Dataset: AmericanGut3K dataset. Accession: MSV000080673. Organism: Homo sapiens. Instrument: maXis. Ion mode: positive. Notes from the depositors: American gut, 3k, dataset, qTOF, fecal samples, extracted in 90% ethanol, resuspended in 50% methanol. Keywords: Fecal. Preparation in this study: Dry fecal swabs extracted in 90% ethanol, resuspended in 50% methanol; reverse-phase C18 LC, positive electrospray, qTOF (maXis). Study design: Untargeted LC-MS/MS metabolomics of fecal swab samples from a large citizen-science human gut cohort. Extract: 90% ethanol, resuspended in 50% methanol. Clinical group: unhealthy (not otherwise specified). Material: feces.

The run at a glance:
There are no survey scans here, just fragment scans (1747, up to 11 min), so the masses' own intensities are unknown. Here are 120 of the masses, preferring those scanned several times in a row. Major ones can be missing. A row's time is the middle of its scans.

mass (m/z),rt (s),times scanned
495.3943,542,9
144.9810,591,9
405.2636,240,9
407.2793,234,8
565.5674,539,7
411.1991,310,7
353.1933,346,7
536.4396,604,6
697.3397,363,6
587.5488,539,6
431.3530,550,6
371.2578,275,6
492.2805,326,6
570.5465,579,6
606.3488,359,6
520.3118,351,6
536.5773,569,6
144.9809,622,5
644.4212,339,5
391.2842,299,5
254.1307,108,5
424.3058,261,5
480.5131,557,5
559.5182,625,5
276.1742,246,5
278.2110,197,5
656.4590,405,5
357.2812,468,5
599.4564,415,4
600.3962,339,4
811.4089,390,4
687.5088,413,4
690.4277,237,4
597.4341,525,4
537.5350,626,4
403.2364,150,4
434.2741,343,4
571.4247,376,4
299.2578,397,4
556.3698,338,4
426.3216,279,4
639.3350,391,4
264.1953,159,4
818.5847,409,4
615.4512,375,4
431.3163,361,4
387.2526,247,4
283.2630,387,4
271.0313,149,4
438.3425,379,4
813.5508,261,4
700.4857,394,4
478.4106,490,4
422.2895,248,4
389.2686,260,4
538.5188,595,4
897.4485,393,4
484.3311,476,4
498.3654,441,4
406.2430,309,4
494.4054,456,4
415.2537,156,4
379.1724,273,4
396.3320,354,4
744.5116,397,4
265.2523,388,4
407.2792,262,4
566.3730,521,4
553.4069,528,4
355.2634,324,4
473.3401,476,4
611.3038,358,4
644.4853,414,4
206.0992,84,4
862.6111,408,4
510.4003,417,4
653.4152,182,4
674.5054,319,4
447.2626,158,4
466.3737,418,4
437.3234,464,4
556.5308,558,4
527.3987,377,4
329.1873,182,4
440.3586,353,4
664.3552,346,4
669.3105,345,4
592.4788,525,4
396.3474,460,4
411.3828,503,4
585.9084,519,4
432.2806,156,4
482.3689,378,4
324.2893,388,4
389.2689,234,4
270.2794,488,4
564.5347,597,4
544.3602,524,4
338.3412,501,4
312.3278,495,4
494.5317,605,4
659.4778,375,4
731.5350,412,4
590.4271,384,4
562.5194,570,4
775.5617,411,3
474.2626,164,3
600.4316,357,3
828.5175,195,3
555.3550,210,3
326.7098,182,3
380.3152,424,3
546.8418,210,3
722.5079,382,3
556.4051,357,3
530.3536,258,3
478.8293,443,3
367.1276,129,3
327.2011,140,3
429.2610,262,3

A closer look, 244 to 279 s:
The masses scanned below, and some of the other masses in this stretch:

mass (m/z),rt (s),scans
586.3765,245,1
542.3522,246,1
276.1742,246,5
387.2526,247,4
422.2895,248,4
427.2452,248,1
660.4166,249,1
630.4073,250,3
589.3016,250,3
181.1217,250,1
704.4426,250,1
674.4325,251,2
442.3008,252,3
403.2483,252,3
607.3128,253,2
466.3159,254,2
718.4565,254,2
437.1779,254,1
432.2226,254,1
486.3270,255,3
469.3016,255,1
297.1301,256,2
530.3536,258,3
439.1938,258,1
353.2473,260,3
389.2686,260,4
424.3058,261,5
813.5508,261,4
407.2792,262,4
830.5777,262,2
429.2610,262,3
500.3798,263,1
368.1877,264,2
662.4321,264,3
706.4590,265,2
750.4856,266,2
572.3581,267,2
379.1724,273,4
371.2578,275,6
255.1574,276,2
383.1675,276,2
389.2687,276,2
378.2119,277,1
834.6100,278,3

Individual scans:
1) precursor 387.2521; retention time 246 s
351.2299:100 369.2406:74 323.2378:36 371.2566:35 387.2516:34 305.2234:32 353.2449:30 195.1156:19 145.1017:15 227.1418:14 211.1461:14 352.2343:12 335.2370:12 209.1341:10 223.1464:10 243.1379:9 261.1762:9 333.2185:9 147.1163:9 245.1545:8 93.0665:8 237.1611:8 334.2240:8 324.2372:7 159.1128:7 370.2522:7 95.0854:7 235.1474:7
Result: Composition C24H35O4+; not identified further. Confidence 0.97. Likely class: Steroids and steroid derivatives. Possibly formed in the source.
Peaks: 95.0854 C7H11+; 145.1017 C11H13+; 147.1163 C11H15+; 195.1156 C15H15+; 223.1464 C17H19+; 227.1418 C16H19O+; 243.1379 C16H19O2+; 245.1545 C16H21O2+; 323.2378 C23H31O+; 333.2185 C24H29O+; 351.2299 C24H31O2+; 369.2406 C24H33O3+; 387.2516 C24H35O4+ precursor

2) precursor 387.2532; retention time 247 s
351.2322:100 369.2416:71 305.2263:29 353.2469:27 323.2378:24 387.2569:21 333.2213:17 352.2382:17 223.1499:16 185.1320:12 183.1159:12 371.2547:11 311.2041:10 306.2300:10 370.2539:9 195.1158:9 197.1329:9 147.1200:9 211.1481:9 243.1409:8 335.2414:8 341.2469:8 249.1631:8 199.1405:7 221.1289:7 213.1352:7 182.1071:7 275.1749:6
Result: Composition C24H35O4+; not identified further. Confidence 1.00. Likely class: Steroids and steroid derivatives. Possibly formed in the source.
Peaks: 183.1159 C14H15+; 185.1320 C14H17+; 195.1158 C15H15+; 197.1329 C15H17+; 211.1481 C16H19+; 305.2263 C23H29+; 323.2378 C23H31O+; 333.2213 C24H29O+; 341.2469 C23H33O2+; 351.2322 C24H31O2+; 369.2416 C24H33O3+

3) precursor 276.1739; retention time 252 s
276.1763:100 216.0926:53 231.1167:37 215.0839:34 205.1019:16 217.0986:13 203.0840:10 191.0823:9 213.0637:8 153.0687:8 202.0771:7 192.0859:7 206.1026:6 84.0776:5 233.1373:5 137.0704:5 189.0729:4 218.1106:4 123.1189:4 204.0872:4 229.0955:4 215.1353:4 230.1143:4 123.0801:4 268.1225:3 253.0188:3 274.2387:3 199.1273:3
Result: Mass differences fit C2H7N to 231.1167. Candidate ion formulas, none certain: C20H22N+ 0.86. Top candidate: [M+H]+ of C20H21N. Assuming C20H22N+: peaks explained: 231.1167 C18H15+, 205.1019 C16H13+, 203.0840 C16H11+, 153.0687 C12H9+. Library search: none.

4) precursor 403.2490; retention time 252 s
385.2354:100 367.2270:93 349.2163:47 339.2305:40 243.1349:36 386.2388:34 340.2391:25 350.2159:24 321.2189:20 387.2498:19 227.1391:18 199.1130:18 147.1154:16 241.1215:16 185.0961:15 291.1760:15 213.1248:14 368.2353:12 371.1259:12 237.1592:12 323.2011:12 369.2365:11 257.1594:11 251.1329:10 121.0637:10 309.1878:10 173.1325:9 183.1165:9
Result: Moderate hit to Dehydrocholic acid, CC(CCC(=O)O)C1CCC2C3C(=O)CC4CC(=O)CCC4(C)C3CC(=O)C12C; C24H34O5 as [M+H]+. The formula is firmer than the structure. Belongs to Lipids and lipid-like molecules / Steroids and steroid derivatives.
Peaks: 183.1165 C14H15+; 241.1215 C16H17O2+; 321.2189 C23H29O+; 339.2305 C23H31O2+; 340.2391 C23H32O2+•; 349.2163 C24H29O2+; 367.2270 C24H31O3+; 368.2353 C24H32O3+•; 385.2354 C24H33O4+

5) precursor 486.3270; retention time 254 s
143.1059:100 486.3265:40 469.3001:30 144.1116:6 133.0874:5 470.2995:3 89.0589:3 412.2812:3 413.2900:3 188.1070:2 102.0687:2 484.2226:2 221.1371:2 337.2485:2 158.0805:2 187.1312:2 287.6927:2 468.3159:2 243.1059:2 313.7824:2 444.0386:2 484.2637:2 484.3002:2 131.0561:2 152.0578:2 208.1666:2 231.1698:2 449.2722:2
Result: C22H48NO10+; most likely C22H44O10 as [M+NH4]+. No structure assigned. Confidence 0.96.
Candidates for C22H44O10 [M+NH4]+, with the chance of each: CCCCCC(=O)OCCOCCOCCOCCOCCOCCOCCOCCO 0.45; other 0.55
Peaks: 143.1059 C8H15O2+; 469.3001 C22H45O10+; 486.3265 C22H48NO10+ precursor

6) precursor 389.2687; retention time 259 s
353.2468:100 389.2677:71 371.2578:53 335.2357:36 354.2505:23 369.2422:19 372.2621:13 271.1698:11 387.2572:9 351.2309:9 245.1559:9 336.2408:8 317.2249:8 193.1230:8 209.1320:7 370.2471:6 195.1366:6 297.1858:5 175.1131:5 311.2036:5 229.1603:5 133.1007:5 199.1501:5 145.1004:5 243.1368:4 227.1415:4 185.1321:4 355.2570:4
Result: Composition C24H37O4+; not identified further. Confidence 1.00. Likely class: Steroids and steroid derivatives.
Peaks: 133.1007 C10H13+; 145.1004 C11H13+; 185.1321 C14H17+; 193.1230 C12H17O2+; 195.1366 C12H19O2+; 209.1320 C16H17+; 227.1415 C16H19O+; 243.1368 C16H19O2+; 271.1698 C18H23O2+; 317.2249 C24H29+; 335.2357 C24H31O+; 353.2468 C24H33O2+; 371.2578 C24H35O3+; 389.2677 C24H37O4+ precursor

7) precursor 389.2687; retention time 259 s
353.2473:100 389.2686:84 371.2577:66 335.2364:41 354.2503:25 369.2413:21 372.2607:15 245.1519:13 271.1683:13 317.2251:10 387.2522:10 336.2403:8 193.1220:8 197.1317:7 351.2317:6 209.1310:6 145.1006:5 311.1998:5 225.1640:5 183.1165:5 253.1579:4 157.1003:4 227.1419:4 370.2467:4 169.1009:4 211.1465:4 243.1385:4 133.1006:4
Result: Composition C24H37O4+; not identified further. Confidence 1.00. Likely class: Steroids and steroid derivatives.
Peaks: 145.1006 C11H13+; 157.1003 C12H13+; 169.1009 C13H13+; 183.1165 C14H15+; 193.1220 C12H17O2+; 197.1317 C15H17+; 209.1310 C16H17+; 211.1465 C16H19+; 225.1640 C17H21+; 227.1419 C16H19O+; 243.1385 C16H19O2+; 245.1519 C16H21O2+; 271.1683 C18H23O2+; 311.1998 C21H27O2+; 317.2251 C24H29+; 335.2364 C24H31O+; 353.2473 C24H33O2+; 371.2577 C24H35O3+; 389.2686 C24H37O4+ precursor

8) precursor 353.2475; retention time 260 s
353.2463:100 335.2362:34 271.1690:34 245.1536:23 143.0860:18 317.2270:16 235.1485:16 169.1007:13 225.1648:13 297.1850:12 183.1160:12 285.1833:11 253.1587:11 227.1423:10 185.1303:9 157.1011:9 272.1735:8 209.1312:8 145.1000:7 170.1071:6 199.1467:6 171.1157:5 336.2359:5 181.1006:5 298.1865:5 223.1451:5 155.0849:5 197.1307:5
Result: Composition C24H33O2+; not identified further. Confidence 1.00. Likely class: Steroids and steroid derivatives. Possibly formed in the source.
Peaks: 143.0860 C11H11+; 145.1000 C11H13+; 155.0849 C12H11+; 157.1011 C12H13+; 169.1007 C13H13+; 171.1157 C13H15+; 181.1006 C14H13+; 183.1160 C14H15+; 199.1467 C15H19+; 209.1312 C16H17+; 227.1423 C16H19O+; 235.1485 C18H19+; 245.1536 C16H21O2+; 253.1587 C18H21O+; 271.1690 C18H23O2+; 285.1833 C19H25O2+; 297.1850 C20H25O2+; 317.2270 C24H29+; 335.2362 C24H31O+; 353.2463 C24H33O2+ precursor

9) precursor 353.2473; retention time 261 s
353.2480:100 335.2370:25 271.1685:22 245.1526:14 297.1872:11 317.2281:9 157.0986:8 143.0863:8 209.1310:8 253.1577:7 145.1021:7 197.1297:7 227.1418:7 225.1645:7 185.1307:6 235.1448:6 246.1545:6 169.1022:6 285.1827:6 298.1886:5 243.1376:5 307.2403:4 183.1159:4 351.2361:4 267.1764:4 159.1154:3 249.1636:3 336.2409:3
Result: Composition C24H33O2+; not identified further. This scan alone may not settle the call. Confidence 0.95.
Candidates for C24H32O2 [M+H]+, with the chance of each: C=CC1CC2=CC(=O)CCC2C2CCC3(CC)C(CCC34C=CCO4)C12 0.06; CCC1CC2=CC(=O)CCC2C2CCC3(C)C(C4CC4C34C=CCO4)C12 0.04; CCC12CCC3C4CCC(=O)C=C4CC(C)C3C1C1CC1C21C=CCO1 0.03; other 0.87
Peaks: 183.1159 C14H15+; 209.1310 C16H17+; 225.1645 C17H21+; 227.1418 C16H19O+; 243.1376 C16H19O2+; 245.1526 C16H21O2+; 249.1636 C19H21+; 253.1577 C18H21O+; 271.1685 C18H23O2+; 285.1827 C19H25O2+; 307.2403 C23H31+; 335.2370 C24H31O+; 353.2480 C24H33O2+ precursor

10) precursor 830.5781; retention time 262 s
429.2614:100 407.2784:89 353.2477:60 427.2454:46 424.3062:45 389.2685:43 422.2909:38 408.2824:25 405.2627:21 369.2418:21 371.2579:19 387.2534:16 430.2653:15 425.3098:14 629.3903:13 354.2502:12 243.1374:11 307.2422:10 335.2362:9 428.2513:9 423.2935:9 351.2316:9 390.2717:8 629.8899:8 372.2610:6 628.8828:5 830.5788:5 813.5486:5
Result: [2M+NH4]+ of C24H38O5; best candidate, uncertain: 3-alpha-7-beta-12-keto, CC(CCC(=O)O)C1CCC2C3C(O)CC4CC(O)CCC4(C)C3CC(=O)C12C. Confidence 0.53. Likely class: Steroids and steroid derivatives. This ion alone may not settle the call.
Peaks: 243.1374 C16H19O2+; 307.2422 C23H31+; 335.2362 C24H31O+; 351.2316 C24H31O2+; 353.2477 C24H33O2+; 369.2418 C24H33O3+; 371.2579 C24H35O3+; 387.2534 C24H35O4+; 389.2685 C24H37O4+; 405.2627 C24H37O5+; 407.2784 C24H39O5+; 422.2909 C24H40NO5+; 424.3062 C24H42NO5+; 427.2454 C26H35O5+; 429.2614 C26H37O5+; 629.3903 C36H55NO8+•; 813.5486 C48H77O10+; 830.5788 C48H80NO10+ precursor

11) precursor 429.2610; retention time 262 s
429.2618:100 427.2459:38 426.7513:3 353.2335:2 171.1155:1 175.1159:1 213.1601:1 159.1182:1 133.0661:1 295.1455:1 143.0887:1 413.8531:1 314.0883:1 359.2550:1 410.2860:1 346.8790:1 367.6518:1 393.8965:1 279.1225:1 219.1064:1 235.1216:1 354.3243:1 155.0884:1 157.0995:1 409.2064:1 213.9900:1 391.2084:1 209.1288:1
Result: Appears at about the same time as scan 10, and together they fit one molecule, C24H38O5, as [2M+NH4]+ there and [M+Na]+ here. That would make the ion C24H38NaO5+.

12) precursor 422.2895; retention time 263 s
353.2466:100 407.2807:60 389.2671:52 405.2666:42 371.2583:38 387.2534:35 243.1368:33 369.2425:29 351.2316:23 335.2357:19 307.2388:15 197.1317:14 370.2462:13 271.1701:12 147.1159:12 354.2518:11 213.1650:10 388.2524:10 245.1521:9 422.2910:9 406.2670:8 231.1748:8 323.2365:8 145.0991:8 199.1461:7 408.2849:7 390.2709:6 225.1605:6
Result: C24H40NO5+; most likely C24H36O5 as [M+NH4]+. No structure assigned.

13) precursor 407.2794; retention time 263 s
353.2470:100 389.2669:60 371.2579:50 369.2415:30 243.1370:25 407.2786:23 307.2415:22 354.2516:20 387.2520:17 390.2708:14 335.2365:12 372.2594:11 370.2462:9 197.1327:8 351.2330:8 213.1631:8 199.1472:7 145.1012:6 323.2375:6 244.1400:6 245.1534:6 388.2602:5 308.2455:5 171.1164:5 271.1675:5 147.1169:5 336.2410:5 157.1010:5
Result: Appears at about the same time as scan 10, and the two masses fit one molecule, C24H38O5, as [2M+NH4]+ there and [M+H]+ here. C24H38O5, [M+H]+: 3-alpha-7-beta-12-keto or an isomer (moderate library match). CC(CCC(=O)O)C1CCC2C3C(O)CC4CC(O)CCC4(C)C3CC(=O)C12C The isomer 7-Ketodeoxycholic acid (CC(CCC(=O)O)C1CCC2C3C(=O)CC4CC(O)CCC4(C)C3CC(O)C12C) fits about as well. (Steroids and steroid derivatives).
Peaks: 145.1012 C11H13+; 147.1169 C11H15+; 157.1010 C12H13+; 171.1164 C13H15+; 197.1327 C15H17+; 199.1472 C15H19+; 213.1631 C16H21+; 245.1534 C16H21O2+; 307.2415 C23H31+; 335.2365 C24H31O+; 353.2470 C24H33O2+; 371.2579 C24H35O3+; 407.2786 C24H39O5+ precursor

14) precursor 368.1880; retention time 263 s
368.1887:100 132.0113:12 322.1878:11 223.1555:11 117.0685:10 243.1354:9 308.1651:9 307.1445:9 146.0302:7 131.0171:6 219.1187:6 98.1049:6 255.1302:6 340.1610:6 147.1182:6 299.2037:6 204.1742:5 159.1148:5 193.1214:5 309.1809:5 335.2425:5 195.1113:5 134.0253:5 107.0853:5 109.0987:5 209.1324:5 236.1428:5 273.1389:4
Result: Tentative composition C19H30NO4S+. This scan alone may not settle the call.

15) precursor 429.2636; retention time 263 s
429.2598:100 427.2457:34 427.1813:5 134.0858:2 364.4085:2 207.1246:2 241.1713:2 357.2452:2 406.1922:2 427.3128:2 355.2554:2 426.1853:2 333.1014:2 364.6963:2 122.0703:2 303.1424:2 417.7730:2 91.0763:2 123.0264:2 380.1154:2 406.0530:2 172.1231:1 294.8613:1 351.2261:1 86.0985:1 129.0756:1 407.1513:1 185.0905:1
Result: Elutes with scan 10, and the two masses fit one molecule, C24H38O5, as [2M+NH4]+ there and [M+Na]+ here. The ion is then C24H38NaO5+.

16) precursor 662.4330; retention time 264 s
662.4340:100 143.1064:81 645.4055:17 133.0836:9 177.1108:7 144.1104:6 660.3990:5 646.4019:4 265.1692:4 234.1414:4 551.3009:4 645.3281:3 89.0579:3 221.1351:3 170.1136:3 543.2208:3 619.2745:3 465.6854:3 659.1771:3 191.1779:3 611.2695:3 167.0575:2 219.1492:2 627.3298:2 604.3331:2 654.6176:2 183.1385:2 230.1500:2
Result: Composition C30H64NO14+; not identified further. This scan alone may not settle the call. Confidence 0.94.
Peaks: 143.1064 C8H15O2+; 645.4055 C30H61O14+; 646.4019 C29H60NO14+; 662.4340 C30H64NO14+ precursor

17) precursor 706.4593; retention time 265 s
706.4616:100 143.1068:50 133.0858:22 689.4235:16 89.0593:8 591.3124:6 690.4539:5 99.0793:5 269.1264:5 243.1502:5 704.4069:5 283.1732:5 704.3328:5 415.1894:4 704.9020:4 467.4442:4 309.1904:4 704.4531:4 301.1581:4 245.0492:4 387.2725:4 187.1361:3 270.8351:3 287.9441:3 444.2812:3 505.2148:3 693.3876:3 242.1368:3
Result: Tentative composition C32H68NO15+. This scan alone may not settle the call. Confidence 0.81.
Peaks: 89.0593 C4H9O2+; 99.0793 C6H11O+; 133.0858 C6H13O3+; 143.1068 C8H15O2+; 242.1368 C12H20NO4+; 245.0492 C6H13O10+; 269.1264 C13H19NO5+•; 283.1732 C12H27O7+; 301.1581 C22H21O+; 309.1904 C14H29O7+; 387.2725 C21H39O6+; 444.2812 C19H42NO10+; 467.4442 C30H59O3+; 706.4616 C32H68NO15+ precursor

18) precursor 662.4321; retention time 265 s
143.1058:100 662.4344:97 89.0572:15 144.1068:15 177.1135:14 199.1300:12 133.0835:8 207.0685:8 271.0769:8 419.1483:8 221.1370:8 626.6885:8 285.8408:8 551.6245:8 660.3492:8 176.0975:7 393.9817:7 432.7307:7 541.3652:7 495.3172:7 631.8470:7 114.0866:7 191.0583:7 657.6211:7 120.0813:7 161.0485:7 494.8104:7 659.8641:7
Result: Tentative composition C30H64NO14+. Confidence 0.53.
Peaks: 120.0813 C8H10N+; 143.1058 C8H15O2+; 221.1370 C10H21O5+; 662.4344 C30H64NO14+ precursor

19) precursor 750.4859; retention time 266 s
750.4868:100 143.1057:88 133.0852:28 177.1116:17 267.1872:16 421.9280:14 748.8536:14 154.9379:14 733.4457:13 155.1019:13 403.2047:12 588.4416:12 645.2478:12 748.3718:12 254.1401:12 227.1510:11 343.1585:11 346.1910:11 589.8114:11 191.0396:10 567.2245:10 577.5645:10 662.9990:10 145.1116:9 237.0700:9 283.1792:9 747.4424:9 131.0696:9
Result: Tentative composition C34H72NO16+. This scan alone may not settle the call.

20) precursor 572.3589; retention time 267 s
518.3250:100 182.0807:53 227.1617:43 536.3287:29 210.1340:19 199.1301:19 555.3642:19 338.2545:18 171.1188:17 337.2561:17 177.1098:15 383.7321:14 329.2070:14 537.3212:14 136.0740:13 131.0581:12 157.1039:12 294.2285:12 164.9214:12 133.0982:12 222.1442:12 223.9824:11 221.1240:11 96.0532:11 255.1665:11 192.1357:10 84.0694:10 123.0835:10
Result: Tentative composition C33H50NO7+.

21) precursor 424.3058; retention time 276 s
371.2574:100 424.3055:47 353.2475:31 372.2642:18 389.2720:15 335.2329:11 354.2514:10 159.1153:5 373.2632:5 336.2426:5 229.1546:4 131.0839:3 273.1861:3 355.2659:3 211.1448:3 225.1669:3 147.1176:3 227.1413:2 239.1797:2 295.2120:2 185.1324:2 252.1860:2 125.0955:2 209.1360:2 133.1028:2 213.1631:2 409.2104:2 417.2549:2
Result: This mass peaks at the same time as that of scan 10, and together they fit one molecule, C24H38O5, as [2M+NH4]+ there and [M+NH4]+ here. So this ion is probably C24H42NO5+.
Candidates for C24H38O5 [M+NH4]+, with the chance of each: 3-alpha-7-beta-12-keto, CC(CCC(=O)O)C1CCC2C3C(O)CC4CC(O)CCC4(C)C3CC(=O)C12C 0.24; 7-Ketodeoxycholic acid, CC(CCC(=O)O)C1CCC2C3C(=O)CC4CC(O)CCC4(C)C3CC(O)C12C 0.18; 3beta,7alpha,12alpha-Trihydroxychol-5-en-24-oic Acid, CC(CCC(=O)O)C1CCC2C3C(O)C=C4CC(O)CCC4(C)C3CC(O)C12C 0.05; 3-Dehydrocholic acid, CC(CCC(=O)O)C1CCC2C3C(O)CC4CC(=O)CCC4(C)C3CC(O)C12C 0.04; CC(CCC(=O)O)C1CCC2C3C(=O)CC4CCCC(O)C4(C)C3CC(O)C12C 0.03; other 0.46
Peaks: 353.2475 C24H33O2+; 371.2574 C24H35O3+; 372.2642 C24H36O3+•; 424.3055 C24H42NO5+ precursor

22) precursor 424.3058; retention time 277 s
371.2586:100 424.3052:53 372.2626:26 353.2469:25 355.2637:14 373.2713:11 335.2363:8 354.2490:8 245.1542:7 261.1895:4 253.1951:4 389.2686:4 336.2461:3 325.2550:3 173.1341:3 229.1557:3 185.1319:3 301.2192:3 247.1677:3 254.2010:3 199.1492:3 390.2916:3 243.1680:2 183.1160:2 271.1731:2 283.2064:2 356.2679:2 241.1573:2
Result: This mass peaks at the same time as that of scan 10, and the two masses fit one molecule, C24H38O5, as [2M+NH4]+ there and [M+NH4]+ here. Without that clue: [M+NH4]+ of C24H38O5; probably 3-Dehydrocholic acid, CC(CCC(=O)O)C1CCC2C3C(O)CC4CC(=O)CCC4(C)C3CC(O)C12C or a near isomer. Confidence 0.84. Likely class: Steroids and steroid derivatives.
Candidates for C24H38O5 [M+NH4]+, with the chance of each: 3-Dehydrocholic acid, CC(CCC(=O)O)C1CCC2C3C(O)CC4CC(=O)CCC4(C)C3CC(O)C12C 0.37; other 0.63
Peaks: 335.2363 C24H31O+; 353.2469 C24H33O2+; 371.2586 C24H35O3+; 424.3052 C24H42NO5+ precursor

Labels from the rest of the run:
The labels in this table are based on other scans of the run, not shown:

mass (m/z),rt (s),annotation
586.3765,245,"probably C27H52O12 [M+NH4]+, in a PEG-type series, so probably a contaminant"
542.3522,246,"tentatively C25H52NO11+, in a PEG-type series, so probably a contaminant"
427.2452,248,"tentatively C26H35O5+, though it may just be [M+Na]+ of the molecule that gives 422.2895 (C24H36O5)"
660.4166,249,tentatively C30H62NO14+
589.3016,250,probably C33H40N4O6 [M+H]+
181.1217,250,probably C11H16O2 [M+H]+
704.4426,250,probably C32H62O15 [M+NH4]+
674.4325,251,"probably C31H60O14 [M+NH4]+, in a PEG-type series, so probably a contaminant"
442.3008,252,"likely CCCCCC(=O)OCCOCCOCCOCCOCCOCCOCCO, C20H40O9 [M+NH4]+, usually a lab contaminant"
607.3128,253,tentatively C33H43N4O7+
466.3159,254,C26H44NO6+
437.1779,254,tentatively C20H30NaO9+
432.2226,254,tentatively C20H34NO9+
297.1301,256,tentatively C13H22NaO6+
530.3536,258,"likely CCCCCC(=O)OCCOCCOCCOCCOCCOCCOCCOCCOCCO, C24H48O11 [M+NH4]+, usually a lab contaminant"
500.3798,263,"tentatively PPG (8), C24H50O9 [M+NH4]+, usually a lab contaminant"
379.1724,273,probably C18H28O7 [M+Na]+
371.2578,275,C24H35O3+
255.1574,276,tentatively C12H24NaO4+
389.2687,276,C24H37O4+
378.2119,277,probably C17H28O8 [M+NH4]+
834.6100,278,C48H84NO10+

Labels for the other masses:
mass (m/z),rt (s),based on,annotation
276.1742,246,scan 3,not assigned
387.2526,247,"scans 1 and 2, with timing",probably [M+H-H2O]+ of the molecule that gives 422.2895 (C24H36O5)
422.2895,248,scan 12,probably C24H36O5 [M+NH4]+
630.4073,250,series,"likely an ethoxylated polymer, one of a series 44.026 Da apart in neutral mass"
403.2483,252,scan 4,"tentatively Dehydrocholic acid or an isomer, C24H34O5 [M+H]+"
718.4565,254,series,"likely an ethoxylated polymer, one of a series 44.026 Da apart in neutral mass"
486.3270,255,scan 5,probably C22H44O10 [M+NH4]+
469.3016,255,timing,probably [M+H]+ of the molecule that gives 486.3270 (C22H44O10)
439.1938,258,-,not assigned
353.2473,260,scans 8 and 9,C24H33O2+
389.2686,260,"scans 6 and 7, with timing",probably [M+H-H2O]+ of the molecule that gives 424.3058 (likely 3-Dehydrocholic acid or an isomer)
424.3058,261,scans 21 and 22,"likely 3-Dehydrocholic acid or an isomer, C24H38O5 [M+NH4]+"
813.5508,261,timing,probably [2M+H]+ of the molecule that gives 424.3058 (likely 3-Dehydrocholic acid or an isomer)
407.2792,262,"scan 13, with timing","tentatively 3-alpha-7-beta-12-keto or an isomer, C24H38O5 [M+H]+, though it may just be [M+H]+ of the molecule that gives 424.3058 (likely 3-Dehydrocholic acid or an isomer)"
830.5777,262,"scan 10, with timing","tentatively 3-alpha-7-beta-12-keto, C24H38O5 [2M+NH4]+, though it may just be [2M+NH4]+ of the molecule that gives 424.3058 (likely 3-Dehydrocholic acid or an isomer)"
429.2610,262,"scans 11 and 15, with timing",probably [M+Na]+ of the molecule that gives 424.3058 (likely 3-Dehydrocholic acid or an isomer)
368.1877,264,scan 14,tentatively C19H30NO4S+
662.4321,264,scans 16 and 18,probably C30H64NO14+
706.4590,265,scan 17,tentatively C32H68NO15+
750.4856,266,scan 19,tentatively C34H72NO16+
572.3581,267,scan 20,tentatively C33H50NO7+
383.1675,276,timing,probably [M+Na]+ of the molecule that gives 378.2119 (C17H28O8)

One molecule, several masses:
- At 248 s, 2 masses probably come from one molecule, C24H36O5: 422.2895 [M+NH4]+ and 387.2526 [M+H-H2O]+.
- At 255 s, 2 masses probably come from one molecule, C22H44O10: 486.3270 [M+NH4]+ and 469.3016 [M+H]+.
- At 261 s, 4 masses probably come from one molecule, likely 3-Dehydrocholic acid or an isomer (C24H38O5): 424.3058 [M+NH4]+, 429.2610 [M+Na]+, 389.2686 [M+H-H2O]+ and 813.5508 [2M+H]+.
- At 277 s, 2 masses probably come from one molecule, C17H28O8: 378.2119 [M+NH4]+ and 383.1675 [M+Na]+.